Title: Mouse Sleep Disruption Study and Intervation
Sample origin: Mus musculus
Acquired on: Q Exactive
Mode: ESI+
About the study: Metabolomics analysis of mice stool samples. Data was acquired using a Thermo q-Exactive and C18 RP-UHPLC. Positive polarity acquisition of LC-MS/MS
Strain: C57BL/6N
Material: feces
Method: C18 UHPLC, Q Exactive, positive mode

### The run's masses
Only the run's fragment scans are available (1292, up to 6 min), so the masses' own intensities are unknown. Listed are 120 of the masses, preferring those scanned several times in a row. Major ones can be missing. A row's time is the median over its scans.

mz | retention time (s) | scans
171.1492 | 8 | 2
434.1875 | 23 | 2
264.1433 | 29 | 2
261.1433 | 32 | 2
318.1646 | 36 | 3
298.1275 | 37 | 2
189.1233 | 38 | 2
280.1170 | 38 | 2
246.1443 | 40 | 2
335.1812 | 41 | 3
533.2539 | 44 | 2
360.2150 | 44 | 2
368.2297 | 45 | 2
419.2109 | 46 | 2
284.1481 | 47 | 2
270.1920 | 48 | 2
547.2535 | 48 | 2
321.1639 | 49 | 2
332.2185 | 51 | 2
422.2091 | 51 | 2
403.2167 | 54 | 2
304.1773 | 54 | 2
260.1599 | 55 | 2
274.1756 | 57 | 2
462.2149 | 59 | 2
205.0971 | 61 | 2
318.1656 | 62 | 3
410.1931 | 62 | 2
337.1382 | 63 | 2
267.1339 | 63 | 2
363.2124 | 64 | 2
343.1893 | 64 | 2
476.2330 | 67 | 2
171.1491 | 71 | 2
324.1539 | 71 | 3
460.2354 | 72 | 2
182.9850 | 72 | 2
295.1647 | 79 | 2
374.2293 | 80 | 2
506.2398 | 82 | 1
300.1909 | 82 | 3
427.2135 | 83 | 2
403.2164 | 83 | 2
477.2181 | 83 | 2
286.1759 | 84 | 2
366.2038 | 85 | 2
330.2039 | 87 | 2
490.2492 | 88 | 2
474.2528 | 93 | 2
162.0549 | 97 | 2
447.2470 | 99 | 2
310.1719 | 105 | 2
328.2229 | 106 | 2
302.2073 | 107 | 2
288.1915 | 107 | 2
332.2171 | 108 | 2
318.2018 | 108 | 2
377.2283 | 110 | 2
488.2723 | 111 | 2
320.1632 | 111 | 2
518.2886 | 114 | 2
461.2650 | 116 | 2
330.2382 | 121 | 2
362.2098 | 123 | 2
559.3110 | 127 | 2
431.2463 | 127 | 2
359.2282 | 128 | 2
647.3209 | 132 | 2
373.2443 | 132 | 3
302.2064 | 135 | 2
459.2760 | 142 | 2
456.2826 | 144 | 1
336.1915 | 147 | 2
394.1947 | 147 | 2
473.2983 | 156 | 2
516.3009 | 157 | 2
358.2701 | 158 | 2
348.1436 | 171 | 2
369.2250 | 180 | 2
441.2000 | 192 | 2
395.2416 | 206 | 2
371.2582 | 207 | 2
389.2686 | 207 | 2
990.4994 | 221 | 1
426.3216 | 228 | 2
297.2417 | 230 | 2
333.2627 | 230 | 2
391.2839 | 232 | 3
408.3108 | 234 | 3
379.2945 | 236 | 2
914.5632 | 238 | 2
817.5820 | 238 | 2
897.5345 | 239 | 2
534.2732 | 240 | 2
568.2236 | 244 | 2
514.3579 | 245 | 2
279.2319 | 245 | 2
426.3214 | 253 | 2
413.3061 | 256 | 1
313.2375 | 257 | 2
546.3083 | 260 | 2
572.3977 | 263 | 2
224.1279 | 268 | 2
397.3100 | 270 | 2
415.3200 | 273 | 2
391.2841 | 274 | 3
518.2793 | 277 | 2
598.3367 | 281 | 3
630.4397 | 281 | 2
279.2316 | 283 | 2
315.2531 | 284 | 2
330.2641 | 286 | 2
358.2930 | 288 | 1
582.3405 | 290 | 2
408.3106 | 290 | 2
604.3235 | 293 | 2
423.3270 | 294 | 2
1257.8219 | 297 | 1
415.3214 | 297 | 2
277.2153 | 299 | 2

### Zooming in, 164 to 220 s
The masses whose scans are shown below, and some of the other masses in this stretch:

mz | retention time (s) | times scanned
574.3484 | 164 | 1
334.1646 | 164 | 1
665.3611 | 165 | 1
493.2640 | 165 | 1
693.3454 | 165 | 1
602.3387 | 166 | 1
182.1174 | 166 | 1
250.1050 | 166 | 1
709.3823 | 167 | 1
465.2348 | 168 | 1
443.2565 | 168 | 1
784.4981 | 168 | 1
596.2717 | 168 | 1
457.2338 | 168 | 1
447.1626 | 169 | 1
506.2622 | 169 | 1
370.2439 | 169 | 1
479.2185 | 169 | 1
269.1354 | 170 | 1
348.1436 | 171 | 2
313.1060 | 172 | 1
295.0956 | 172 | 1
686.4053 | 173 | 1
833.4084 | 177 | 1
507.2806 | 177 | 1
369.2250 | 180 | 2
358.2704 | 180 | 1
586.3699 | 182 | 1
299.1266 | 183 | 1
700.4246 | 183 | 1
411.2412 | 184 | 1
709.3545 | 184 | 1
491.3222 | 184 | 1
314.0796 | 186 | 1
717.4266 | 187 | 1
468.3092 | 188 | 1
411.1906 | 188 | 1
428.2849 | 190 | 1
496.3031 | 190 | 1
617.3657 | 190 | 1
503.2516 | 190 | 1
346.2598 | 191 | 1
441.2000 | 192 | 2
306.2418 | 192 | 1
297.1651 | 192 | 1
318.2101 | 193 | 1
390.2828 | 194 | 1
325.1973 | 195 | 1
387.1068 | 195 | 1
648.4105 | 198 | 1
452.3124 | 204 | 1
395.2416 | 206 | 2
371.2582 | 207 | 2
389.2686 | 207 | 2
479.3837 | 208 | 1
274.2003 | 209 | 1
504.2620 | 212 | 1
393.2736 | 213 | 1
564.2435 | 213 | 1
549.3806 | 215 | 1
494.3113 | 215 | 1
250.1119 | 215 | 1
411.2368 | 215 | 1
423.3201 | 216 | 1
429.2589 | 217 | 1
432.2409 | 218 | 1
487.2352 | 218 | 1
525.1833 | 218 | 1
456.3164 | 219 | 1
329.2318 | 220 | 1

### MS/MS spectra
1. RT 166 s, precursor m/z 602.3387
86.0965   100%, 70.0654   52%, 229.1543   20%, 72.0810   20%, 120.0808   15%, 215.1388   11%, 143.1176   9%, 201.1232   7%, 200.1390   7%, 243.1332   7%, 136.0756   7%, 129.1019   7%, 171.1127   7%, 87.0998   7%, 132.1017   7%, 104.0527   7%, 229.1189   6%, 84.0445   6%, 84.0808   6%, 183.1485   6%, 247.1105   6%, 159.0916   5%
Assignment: Best ion formula, uncertain: C27H48N5O10+. Estimated probability 0.59.
Fragment ions: 70.0654 C4H8N+ | 72.0810 C4H10N+ | 84.0445 C4H6NO+ | 84.0808 C5H10N+ | 86.0965 C5H12N+ | 132.1017 C6H14NO2+ | 136.0756 C8H10NO+ | 143.1176 C7H15N2O+ | 159.0916 C10H11N2+ | 171.1127 C8H15N2O2+ | 183.1485 C10H19N2O+ | 200.1390 C9H18N3O2+ | 201.1232 C9H17N2O3+ | 215.1388 C10H19N2O3+ | 229.1189 C10H17N2O4+ | 229.1543 C11H21N2O3+ | 243.1332 C11H19N2O4+

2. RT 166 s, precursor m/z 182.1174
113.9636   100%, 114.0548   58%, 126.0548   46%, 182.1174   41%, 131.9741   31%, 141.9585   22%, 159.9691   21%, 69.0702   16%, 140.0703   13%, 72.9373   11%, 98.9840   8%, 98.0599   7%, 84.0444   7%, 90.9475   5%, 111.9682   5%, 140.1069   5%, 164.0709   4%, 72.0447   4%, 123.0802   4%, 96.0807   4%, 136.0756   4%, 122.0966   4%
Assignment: Best ion formula, uncertain: C10H16NO2+. A better scan would help confirm this. Much of the strong signal is not assigned to this ion.

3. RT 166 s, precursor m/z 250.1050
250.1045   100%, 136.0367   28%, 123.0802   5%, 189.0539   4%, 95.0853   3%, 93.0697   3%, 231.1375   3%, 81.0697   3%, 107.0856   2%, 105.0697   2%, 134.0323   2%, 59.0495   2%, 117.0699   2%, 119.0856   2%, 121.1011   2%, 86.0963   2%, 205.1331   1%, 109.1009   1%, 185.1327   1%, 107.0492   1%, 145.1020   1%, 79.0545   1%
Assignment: Ion C11H17NNaO4+, likely [M+Na]+ of C11H17NO4; structure open. Estimated probability 0.88.
Fragment ions: 59.0495 C3H7O+ | 79.0545 C6H7+ | 81.0697 C6H9+ | 86.0963 C5H12N+ | 93.0697 C7H9+ | 95.0853 C7H11+ | 105.0697 C8H9+ | 107.0492 C7H7O+ | 107.0856 C8H11+ | 109.1009 C8H13+ | 117.0699 C9H9+ | 119.0856 C9H11+ | 121.1011 C9H13+ | 123.0802 C8H11O+ | 136.0367 C5H7NNaO2+ | 250.1045 C11H17NNaO4+ (precursor)

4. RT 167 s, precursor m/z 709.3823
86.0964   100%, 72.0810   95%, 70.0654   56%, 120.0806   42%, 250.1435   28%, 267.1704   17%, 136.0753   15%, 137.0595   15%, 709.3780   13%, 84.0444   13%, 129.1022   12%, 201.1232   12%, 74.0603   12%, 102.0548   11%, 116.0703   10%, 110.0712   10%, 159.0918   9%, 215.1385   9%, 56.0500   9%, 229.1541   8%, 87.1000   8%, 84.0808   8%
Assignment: Fragments with one fitting formula: 159.0918 C10H11N2+, 116.0703 C5H10NO2+, 102.0548 C4H8NO2+, 86.0964 C5H12N+, 84.0808 C5H10N+, 84.0444 C4H6NO+, 74.0603 C3H8NO+, 72.0810 C4H10N+, 70.0654 C4H8N+, 56.0500 C3H6N+. No confident formula. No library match.

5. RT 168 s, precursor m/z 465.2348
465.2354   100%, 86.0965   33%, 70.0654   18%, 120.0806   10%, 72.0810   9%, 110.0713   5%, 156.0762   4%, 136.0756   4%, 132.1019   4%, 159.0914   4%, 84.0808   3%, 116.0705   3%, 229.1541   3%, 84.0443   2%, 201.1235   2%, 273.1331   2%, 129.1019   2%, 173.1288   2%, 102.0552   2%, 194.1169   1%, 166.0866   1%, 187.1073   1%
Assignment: Best ion formula, uncertain: C25H34N2NaO5+. This ion alone may not settle the call. Estimated probability 0.70.
Fragment ions: 70.0654 C4H8N+ | 72.0810 C4H10N+ | 84.0443 C4H6NO+ | 84.0808 C5H10N+ | 86.0965 C5H12N+ | 102.0552 C4H8NO2+ | 116.0705 C5H10NO2+ | 132.1019 C6H14NO2+ | 136.0756 C8H10NO+ | 159.0914 C10H11N2+ | 173.1288 C8H17N2O2+ | 201.1235 C9H17N2O3+ | 229.1541 C11H21N2O3+ | 465.2354 C25H34N2NaO5+ (precursor)

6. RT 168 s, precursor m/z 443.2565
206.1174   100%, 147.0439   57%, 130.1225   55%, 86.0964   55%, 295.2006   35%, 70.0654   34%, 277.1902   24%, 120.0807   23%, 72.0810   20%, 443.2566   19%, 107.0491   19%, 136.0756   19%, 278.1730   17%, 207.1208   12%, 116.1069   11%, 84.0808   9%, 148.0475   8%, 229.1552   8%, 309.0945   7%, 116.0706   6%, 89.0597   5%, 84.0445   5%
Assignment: Fragments with one fitting formula: 116.0706 C5H10NO2+, 89.0597 C4H9O2+, 86.0964 C5H12N+, 84.0808 C5H10N+, 72.0810 C4H10N+, 70.0654 C4H8N+. Ranked ion formulas (unconfirmed): C22H39N2O5S+, score 0.28. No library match.

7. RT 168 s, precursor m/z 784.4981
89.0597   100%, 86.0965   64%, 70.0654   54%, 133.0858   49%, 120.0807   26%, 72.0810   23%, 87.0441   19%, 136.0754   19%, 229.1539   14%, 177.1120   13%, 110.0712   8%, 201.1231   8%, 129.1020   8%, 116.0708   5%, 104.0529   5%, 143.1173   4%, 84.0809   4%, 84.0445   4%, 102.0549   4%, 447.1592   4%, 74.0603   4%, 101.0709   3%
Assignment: Fragments with one fitting formula: 89.0597 C4H9O2+, 87.0441 C4H7O2+, 86.0965 C5H12N+, 72.0810 C4H10N+, 70.0654 C4H8N+. No confident formula. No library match.

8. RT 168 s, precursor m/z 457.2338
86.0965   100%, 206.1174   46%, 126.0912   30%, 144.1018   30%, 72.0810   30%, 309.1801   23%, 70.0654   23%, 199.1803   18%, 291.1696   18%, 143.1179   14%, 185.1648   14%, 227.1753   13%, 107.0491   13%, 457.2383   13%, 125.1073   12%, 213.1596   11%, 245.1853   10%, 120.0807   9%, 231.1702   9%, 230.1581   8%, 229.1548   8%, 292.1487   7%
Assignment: Fragments with one fitting formula: 125.1073 C7H13N2+, 86.0965 C5H12N+, 72.0810 C4H10N+, 70.0654 C4H8N+. Ranked ion formulas (unconfirmed): C25H33N2O6+, score 0.15. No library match.

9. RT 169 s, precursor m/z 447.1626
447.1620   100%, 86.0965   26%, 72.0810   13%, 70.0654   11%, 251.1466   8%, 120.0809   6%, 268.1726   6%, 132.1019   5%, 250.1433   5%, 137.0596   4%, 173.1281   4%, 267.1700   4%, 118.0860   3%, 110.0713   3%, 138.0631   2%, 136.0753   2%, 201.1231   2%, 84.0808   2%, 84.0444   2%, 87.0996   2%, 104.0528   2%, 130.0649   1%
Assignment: Fragments with one fitting formula: 130.0649 C9H8N+, 118.0860 C5H12NO2+, 86.0965 C5H12N+, 84.0808 C5H10N+, 84.0444 C4H6NO+, 72.0810 C4H10N+, 70.0654 C4H8N+. No confident formula. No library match.

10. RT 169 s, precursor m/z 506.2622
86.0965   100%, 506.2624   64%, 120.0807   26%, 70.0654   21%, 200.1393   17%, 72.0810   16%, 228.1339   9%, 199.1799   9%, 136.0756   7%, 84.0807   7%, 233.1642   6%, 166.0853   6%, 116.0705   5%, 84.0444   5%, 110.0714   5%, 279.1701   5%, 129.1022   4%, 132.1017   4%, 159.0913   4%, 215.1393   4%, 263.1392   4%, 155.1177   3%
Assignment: Fragments with one fitting formula: 116.0705 C5H10NO2+, 86.0965 C5H12N+, 84.0807 C5H10N+, 84.0444 C4H6NO+, 72.0810 C4H10N+, 70.0654 C4H8N+. No confident formula. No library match.

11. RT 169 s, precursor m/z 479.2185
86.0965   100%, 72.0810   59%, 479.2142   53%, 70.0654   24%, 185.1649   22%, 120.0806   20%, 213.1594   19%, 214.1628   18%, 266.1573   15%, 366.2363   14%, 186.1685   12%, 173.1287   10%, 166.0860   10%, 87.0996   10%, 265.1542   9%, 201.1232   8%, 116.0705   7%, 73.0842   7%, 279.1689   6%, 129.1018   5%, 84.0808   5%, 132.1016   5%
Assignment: Fragments with one fitting formula: 116.0705 C5H10NO2+, 86.0965 C5H12N+, 84.0808 C5H10N+, 72.0810 C4H10N+, 70.0654 C4H8N+. No confident formula. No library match.

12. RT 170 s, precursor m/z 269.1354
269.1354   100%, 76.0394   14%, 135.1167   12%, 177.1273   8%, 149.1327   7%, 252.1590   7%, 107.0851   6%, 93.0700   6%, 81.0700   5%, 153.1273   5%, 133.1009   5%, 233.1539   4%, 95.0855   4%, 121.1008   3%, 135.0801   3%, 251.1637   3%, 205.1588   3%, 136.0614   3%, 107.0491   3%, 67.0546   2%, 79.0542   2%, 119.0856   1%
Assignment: Best ion formula, uncertain: C12H22NaO5+. Estimated probability 0.50.
Fragment ions: 67.0546 C5H7+ | 79.0542 C6H7+ | 81.0700 C6H9+ | 93.0700 C7H9+ | 95.0855 C7H11+ | 107.0491 C7H7O+ | 107.0851 C8H11+ | 119.0856 C9H11+ | 121.1008 C9H13+ | 133.1009 C10H13+ | 135.0801 C9H11O+ | 135.1167 C10H15+ | 149.1327 C11H17+ | 153.1273 C10H17O+ | 177.1273 C12H17O+ | 269.1354 C12H22NaO5+ (precursor)

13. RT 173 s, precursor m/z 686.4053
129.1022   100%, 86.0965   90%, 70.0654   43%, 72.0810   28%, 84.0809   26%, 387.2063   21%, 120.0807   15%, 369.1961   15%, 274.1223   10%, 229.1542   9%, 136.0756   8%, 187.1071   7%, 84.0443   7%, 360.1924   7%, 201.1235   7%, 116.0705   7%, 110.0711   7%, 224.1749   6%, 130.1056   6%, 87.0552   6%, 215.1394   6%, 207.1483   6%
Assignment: Fragments with one fitting formula: 116.0705 C5H10NO2+, 87.0552 C3H7N2O+, 86.0965 C5H12N+, 84.0809 C5H10N+, 84.0443 C4H6NO+, 72.0810 C4H10N+, 70.0654 C4H8N+. No confident formula. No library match.

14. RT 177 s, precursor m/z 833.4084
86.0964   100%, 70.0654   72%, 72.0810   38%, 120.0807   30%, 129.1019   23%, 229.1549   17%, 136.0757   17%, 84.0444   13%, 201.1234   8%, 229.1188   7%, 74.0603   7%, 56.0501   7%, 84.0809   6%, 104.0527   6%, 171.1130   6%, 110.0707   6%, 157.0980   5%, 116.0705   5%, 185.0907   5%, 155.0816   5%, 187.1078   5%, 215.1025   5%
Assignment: Fragments with one fitting formula: 116.0705 C5H10NO2+, 110.0707 C5H8N3+, 86.0964 C5H12N+, 84.0809 C5H10N+, 84.0444 C4H6NO+, 74.0603 C3H8NO+, 72.0810 C4H10N+, 70.0654 C4H8N+, 56.0501 C3H6N+. No confident formula. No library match.

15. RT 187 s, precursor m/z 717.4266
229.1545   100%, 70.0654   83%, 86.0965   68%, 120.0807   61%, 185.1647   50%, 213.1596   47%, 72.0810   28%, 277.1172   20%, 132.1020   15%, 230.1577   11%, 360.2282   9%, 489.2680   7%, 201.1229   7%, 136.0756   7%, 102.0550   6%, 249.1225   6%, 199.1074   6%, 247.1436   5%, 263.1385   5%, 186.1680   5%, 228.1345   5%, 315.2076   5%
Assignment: Fragments with one fitting formula: 102.0550 C4H8NO2+, 86.0965 C5H12N+, 72.0810 C4H10N+, 70.0654 C4H8N+. No confident formula. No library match.

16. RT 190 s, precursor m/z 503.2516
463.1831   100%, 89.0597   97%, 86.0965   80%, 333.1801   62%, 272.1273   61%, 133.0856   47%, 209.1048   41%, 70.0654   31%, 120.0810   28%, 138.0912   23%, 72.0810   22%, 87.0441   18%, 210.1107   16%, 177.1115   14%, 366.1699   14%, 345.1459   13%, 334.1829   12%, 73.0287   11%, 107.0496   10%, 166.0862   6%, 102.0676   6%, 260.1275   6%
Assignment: Fragments with one fitting formula: 107.0496 C7H7O+, 89.0597 C4H9O2+, 87.0441 C4H7O2+, 86.0965 C5H12N+, 73.0287 C3H5O2+, 72.0810 C4H10N+, 70.0654 C4H8N+. No confident formula. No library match.

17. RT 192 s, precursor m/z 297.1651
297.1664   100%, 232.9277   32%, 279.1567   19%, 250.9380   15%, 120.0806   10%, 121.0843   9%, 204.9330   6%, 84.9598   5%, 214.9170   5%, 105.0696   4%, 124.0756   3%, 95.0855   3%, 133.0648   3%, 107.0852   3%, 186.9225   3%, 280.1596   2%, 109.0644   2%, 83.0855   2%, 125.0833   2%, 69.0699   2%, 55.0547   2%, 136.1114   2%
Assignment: Fragments with one fitting formula: 107.0852 C8H11+, 105.0696 C8H9+, 95.0855 C7H11+, 83.0855 C6H11+, 69.0699 C5H9+, 55.0547 C4H7+. No confident formula. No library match.

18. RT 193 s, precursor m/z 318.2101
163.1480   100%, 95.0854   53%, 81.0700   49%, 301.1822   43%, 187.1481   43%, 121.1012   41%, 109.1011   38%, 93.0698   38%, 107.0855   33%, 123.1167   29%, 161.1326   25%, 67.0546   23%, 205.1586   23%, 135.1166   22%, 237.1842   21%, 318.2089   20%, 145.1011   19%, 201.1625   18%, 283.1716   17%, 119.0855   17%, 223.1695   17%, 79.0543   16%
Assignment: Ion C16H32NO3S+, likely [M+NH4]+ of C16H28O3S; structure open. Estimated probability 0.82.
Fragment ions: 67.0546 C5H7+ | 79.0543 C6H7+ | 81.0700 C6H9+ | 93.0698 C7H9+ | 95.0854 C7H11+ | 107.0855 C8H11+ | 109.1011 C8H13+ | 119.0855 C9H11+ | 121.1012 C9H13+ | 123.1167 C9H15+ | 135.1166 C10H15+ | 145.1011 C11H13+ | 161.1326 C12H17+ | 163.1480 C12H19+ | 187.1481 C14H19+ | 201.1625 C15H21+ | 205.1586 C14H21O+ | 223.1695 C14H23O2+ | 237.1842 C15H25O2+ | 283.1716 C16H27O2S+ (loss of H2O + NH3) | 301.1822 C16H29O3S+ (loss of NH3) | 318.2089 C16H32NO3S+ (precursor)

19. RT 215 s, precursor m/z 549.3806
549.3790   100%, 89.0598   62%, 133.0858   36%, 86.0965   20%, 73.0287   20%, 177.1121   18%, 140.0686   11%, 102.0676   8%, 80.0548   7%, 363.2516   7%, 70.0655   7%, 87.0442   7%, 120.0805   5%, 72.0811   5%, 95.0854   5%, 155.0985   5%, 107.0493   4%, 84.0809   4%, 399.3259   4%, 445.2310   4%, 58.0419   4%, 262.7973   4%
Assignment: Fragments with one fitting formula: 107.0493 C7H7O+, 95.0854 C7H11+, 89.0598 C4H9O2+, 87.0442 C4H7O2+, 86.0965 C5H12N+, 84.0809 C5H10N+, 73.0287 C3H5O2+, 72.0811 C4H10N+, 70.0655 C4H8N+. No confident formula. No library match.

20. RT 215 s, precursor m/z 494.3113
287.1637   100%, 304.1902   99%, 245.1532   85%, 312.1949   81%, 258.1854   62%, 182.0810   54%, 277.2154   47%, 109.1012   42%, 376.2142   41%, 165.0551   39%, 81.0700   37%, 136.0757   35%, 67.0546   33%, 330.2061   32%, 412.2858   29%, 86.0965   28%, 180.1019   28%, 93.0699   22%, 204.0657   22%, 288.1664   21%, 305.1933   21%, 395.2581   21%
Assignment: Ion C27H44NO7+, likely [M+H]+ of C27H43NO7; structure open. Estimated probability 0.87.
Fragment ions: 67.0546 C5H7+ | 81.0700 C6H9+ | 86.0965 C5H12N+ | 93.0699 C7H9+ | 109.1012 C8H13+ | 136.0757 C8H10NO+ | 165.0551 C9H9O3+ | 180.1019 C10H14NO2+ | 182.0810 C9H12NO3+ | 204.0657 C11H10NO3+ | 245.1532 C16H21O2+ | 258.1854 C17H24NO+ | 277.2154 C18H29O2+ | 287.1637 C18H23O3+ | 304.1902 C18H26NO3+ | 312.1949 C17H28O5+• | 330.2061 C20H28NO3+ | 395.2581 C26H35O3+ | 412.2858 C26H38NO3+

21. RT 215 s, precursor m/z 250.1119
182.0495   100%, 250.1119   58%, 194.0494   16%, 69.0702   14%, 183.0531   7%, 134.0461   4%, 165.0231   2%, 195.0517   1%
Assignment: Tentatively N-(3-methylbut-2-enyl)-2-methylsulfanyl-7H-purin-6-amine, CSc1nc(NCC=C(C)C)c2[nH]cnc2n1 (C11H15N5S, [M+H]+). Estimated probability 0.62.
Fragment ions: 69.0702 C5H9+ | 182.0495 C6H8N5S+ (loss of C5H8) | 194.0494 C7H8N5S+ (loss of C4H8) | 250.1119 C11H16N5S+ (precursor)
Possible structures for C11H15N5S [M+H]+ (probability): N-(3-methylbut-2-enyl)-2-methylsulfanyl-7H-purin-6-amine, CSc1nc(NCC=C(C)C)c2[nH]cnc2n1, p=0.62 | not listed, p=0.38

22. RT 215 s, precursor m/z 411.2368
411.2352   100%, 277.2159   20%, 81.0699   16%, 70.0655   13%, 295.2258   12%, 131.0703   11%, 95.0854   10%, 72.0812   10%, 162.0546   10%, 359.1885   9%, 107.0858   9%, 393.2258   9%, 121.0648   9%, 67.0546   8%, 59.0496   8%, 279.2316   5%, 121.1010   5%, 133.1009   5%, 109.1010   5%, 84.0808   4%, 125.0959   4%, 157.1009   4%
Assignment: Mass differences fit H2O to 393.2258. Fragments with one fitting formula: 157.1009 C12H13+, 133.1009 C10H13+, 121.1010 C9H13+, 109.1010 C8H13+, 107.0858 C8H11+, 95.0854 C7H11+, 84.0808 C5H10N+, 81.0699 C6H9+, 72.0812 C4H10N+, 70.0655 C4H8N+, 67.0546 C5H7+, 59.0496 C3H7O+. Ranked ion formulas (unconfirmed): C23H31N4O3+, score 0.10. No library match.

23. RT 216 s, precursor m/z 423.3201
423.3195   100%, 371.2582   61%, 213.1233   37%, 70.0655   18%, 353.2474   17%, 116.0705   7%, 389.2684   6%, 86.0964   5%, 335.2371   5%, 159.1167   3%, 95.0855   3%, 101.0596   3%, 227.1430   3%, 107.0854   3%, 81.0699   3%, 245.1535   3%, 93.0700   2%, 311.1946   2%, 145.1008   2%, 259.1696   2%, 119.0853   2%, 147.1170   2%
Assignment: Fragments with one fitting formula: 159.1167 C12H15+, 116.0705 C5H10NO2+, 95.0855 C7H11+, 86.0964 C5H12N+, 70.0655 C4H8N+. Ranked ion formulas (unconfirmed): C24H43N2O4+, score 0.09. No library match.

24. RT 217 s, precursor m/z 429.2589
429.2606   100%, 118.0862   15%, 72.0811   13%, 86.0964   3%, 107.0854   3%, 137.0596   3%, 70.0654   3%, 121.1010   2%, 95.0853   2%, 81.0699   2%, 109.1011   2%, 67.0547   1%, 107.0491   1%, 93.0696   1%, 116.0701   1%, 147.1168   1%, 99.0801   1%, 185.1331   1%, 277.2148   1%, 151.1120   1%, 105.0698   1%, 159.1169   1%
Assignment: Fragments with one fitting formula: 159.1169 C12H15+, 151.1120 C10H15O+, 147.1168 C11H15+, 121.1010 C9H13+, 118.0862 C5H12NO2+, 116.0701 C5H10NO2+, 109.1011 C8H13+, 107.0854 C8H11+, 105.0698 C8H9+, 95.0853 C7H11+, 93.0696 C7H9+, 86.0964 C5H12N+, 81.0699 C6H9+, 72.0811 C4H10N+, 70.0654 C4H8N+, 67.0547 C5H7+. Ranked ion formulas (unconfirmed): C21H37N2O7+, score 0.22. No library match.

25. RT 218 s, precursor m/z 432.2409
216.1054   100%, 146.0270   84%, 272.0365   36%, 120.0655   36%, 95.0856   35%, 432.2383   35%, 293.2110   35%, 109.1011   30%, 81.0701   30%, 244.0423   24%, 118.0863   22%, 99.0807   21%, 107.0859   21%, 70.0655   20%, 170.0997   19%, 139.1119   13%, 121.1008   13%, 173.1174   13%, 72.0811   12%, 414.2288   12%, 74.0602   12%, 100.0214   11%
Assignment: Ion C21H38NO6S+, likely [M+H]+ of C21H37NO6S; structure open. Estimated probability 0.72.
Fragment ions: 70.0655 C4H8N+ | 72.0811 C4H10N+ | 74.0602 C3H8NO+ | 81.0701 C6H9+ | 95.0856 C7H11+ | 99.0807 C6H11O+ | 100.0214 C4H6NS+ | 107.0859 C8H11+ | 109.1011 C8H13+ | 118.0863 C5H12NO2+ | 121.1008 C9H13+ | 139.1119 C9H15O+ | 146.0270 C5H8NO2S+ | 170.0997 C9H16NS+ | 173.1174 C9H17O3+ | 216.1054 C10H18NO2S+ | 293.2110 C18H29O3+ | 414.2288 C21H36NO5S+ (loss of H2O) | 432.2383 C21H38NO6S+ (precursor)

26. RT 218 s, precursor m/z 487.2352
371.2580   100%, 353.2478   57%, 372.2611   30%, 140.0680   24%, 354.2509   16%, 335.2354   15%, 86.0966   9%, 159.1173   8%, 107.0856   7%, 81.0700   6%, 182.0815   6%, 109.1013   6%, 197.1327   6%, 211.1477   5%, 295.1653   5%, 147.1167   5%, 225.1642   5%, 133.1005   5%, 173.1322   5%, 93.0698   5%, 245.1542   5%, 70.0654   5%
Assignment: Best ion formula, uncertain: C24H39O8S+. A better scan would help confirm this.

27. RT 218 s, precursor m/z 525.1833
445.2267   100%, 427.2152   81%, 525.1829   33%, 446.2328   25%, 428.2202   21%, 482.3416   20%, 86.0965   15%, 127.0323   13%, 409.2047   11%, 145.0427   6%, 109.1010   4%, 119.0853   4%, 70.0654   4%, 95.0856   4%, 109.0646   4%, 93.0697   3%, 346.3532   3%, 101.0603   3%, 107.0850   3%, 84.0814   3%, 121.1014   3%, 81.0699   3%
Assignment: Mass differences fit SO3 to 445.2267. Fragments with one fitting formula: 86.0965 C5H12N+. No confident formula. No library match.

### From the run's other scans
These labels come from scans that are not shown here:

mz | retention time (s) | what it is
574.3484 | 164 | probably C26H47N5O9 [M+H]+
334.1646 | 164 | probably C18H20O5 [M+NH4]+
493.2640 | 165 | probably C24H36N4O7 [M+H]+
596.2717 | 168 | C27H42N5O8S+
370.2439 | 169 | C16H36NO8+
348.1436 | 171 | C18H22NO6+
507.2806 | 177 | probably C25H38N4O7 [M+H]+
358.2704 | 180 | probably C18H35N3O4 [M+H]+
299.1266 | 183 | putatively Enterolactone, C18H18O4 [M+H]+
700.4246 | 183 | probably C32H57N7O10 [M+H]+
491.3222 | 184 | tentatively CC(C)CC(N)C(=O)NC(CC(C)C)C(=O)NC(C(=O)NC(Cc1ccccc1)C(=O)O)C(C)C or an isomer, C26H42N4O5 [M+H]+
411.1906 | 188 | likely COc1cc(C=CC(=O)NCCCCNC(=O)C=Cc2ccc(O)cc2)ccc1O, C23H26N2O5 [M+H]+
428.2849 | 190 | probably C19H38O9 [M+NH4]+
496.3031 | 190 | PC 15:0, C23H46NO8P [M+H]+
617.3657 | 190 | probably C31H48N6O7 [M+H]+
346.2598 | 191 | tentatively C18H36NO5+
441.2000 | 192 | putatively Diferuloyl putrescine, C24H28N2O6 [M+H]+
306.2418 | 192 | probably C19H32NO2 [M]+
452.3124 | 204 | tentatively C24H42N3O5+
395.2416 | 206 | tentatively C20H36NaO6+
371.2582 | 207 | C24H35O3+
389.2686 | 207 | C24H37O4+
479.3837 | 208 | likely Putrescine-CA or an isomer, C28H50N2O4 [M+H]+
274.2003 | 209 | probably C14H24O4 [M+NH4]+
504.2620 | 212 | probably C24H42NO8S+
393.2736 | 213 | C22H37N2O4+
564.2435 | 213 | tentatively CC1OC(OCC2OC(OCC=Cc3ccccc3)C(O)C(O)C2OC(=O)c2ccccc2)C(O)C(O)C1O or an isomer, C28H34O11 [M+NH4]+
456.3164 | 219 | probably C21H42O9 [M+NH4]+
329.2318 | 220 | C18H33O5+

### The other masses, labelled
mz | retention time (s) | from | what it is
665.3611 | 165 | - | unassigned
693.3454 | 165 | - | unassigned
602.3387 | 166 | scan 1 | tentatively C27H48N5O10+
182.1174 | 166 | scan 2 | tentatively C10H16NO2+ (the spectrum may be mixed)
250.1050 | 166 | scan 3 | probably C11H17NO4 [M+Na]+
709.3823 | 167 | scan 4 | unassigned
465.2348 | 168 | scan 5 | tentatively C25H34N2NaO5+
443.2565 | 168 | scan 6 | unassigned
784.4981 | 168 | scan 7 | unassigned
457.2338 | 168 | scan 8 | unassigned
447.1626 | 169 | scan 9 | unassigned
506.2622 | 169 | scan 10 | unassigned
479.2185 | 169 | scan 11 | unassigned
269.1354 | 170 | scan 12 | tentatively C12H22NaO5+
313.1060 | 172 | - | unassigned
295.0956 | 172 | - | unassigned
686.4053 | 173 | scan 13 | unassigned
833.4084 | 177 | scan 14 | unassigned
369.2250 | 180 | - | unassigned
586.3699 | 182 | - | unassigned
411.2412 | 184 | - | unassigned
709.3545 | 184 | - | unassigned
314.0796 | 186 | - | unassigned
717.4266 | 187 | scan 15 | unassigned
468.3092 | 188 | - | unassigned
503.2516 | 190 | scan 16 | unassigned
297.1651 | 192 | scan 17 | unassigned
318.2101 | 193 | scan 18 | probably C16H28O3S [M+NH4]+
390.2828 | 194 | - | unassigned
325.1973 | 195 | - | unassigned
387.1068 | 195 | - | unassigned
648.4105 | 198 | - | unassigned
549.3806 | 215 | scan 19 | unassigned
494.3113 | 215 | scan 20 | probably C27H43NO7 [M+H]+
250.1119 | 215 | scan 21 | tentatively N-(3-methylbut-2-enyl)-2-methylsulfanyl-7H-purin-6-amine, C11H15N5S [M+H]+
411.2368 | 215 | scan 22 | unassigned
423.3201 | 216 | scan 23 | unassigned
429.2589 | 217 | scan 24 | unassigned
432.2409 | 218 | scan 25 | probably C21H37NO6S [M+H]+
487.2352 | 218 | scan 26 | tentatively C24H39O8S+
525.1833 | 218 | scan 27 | unassigned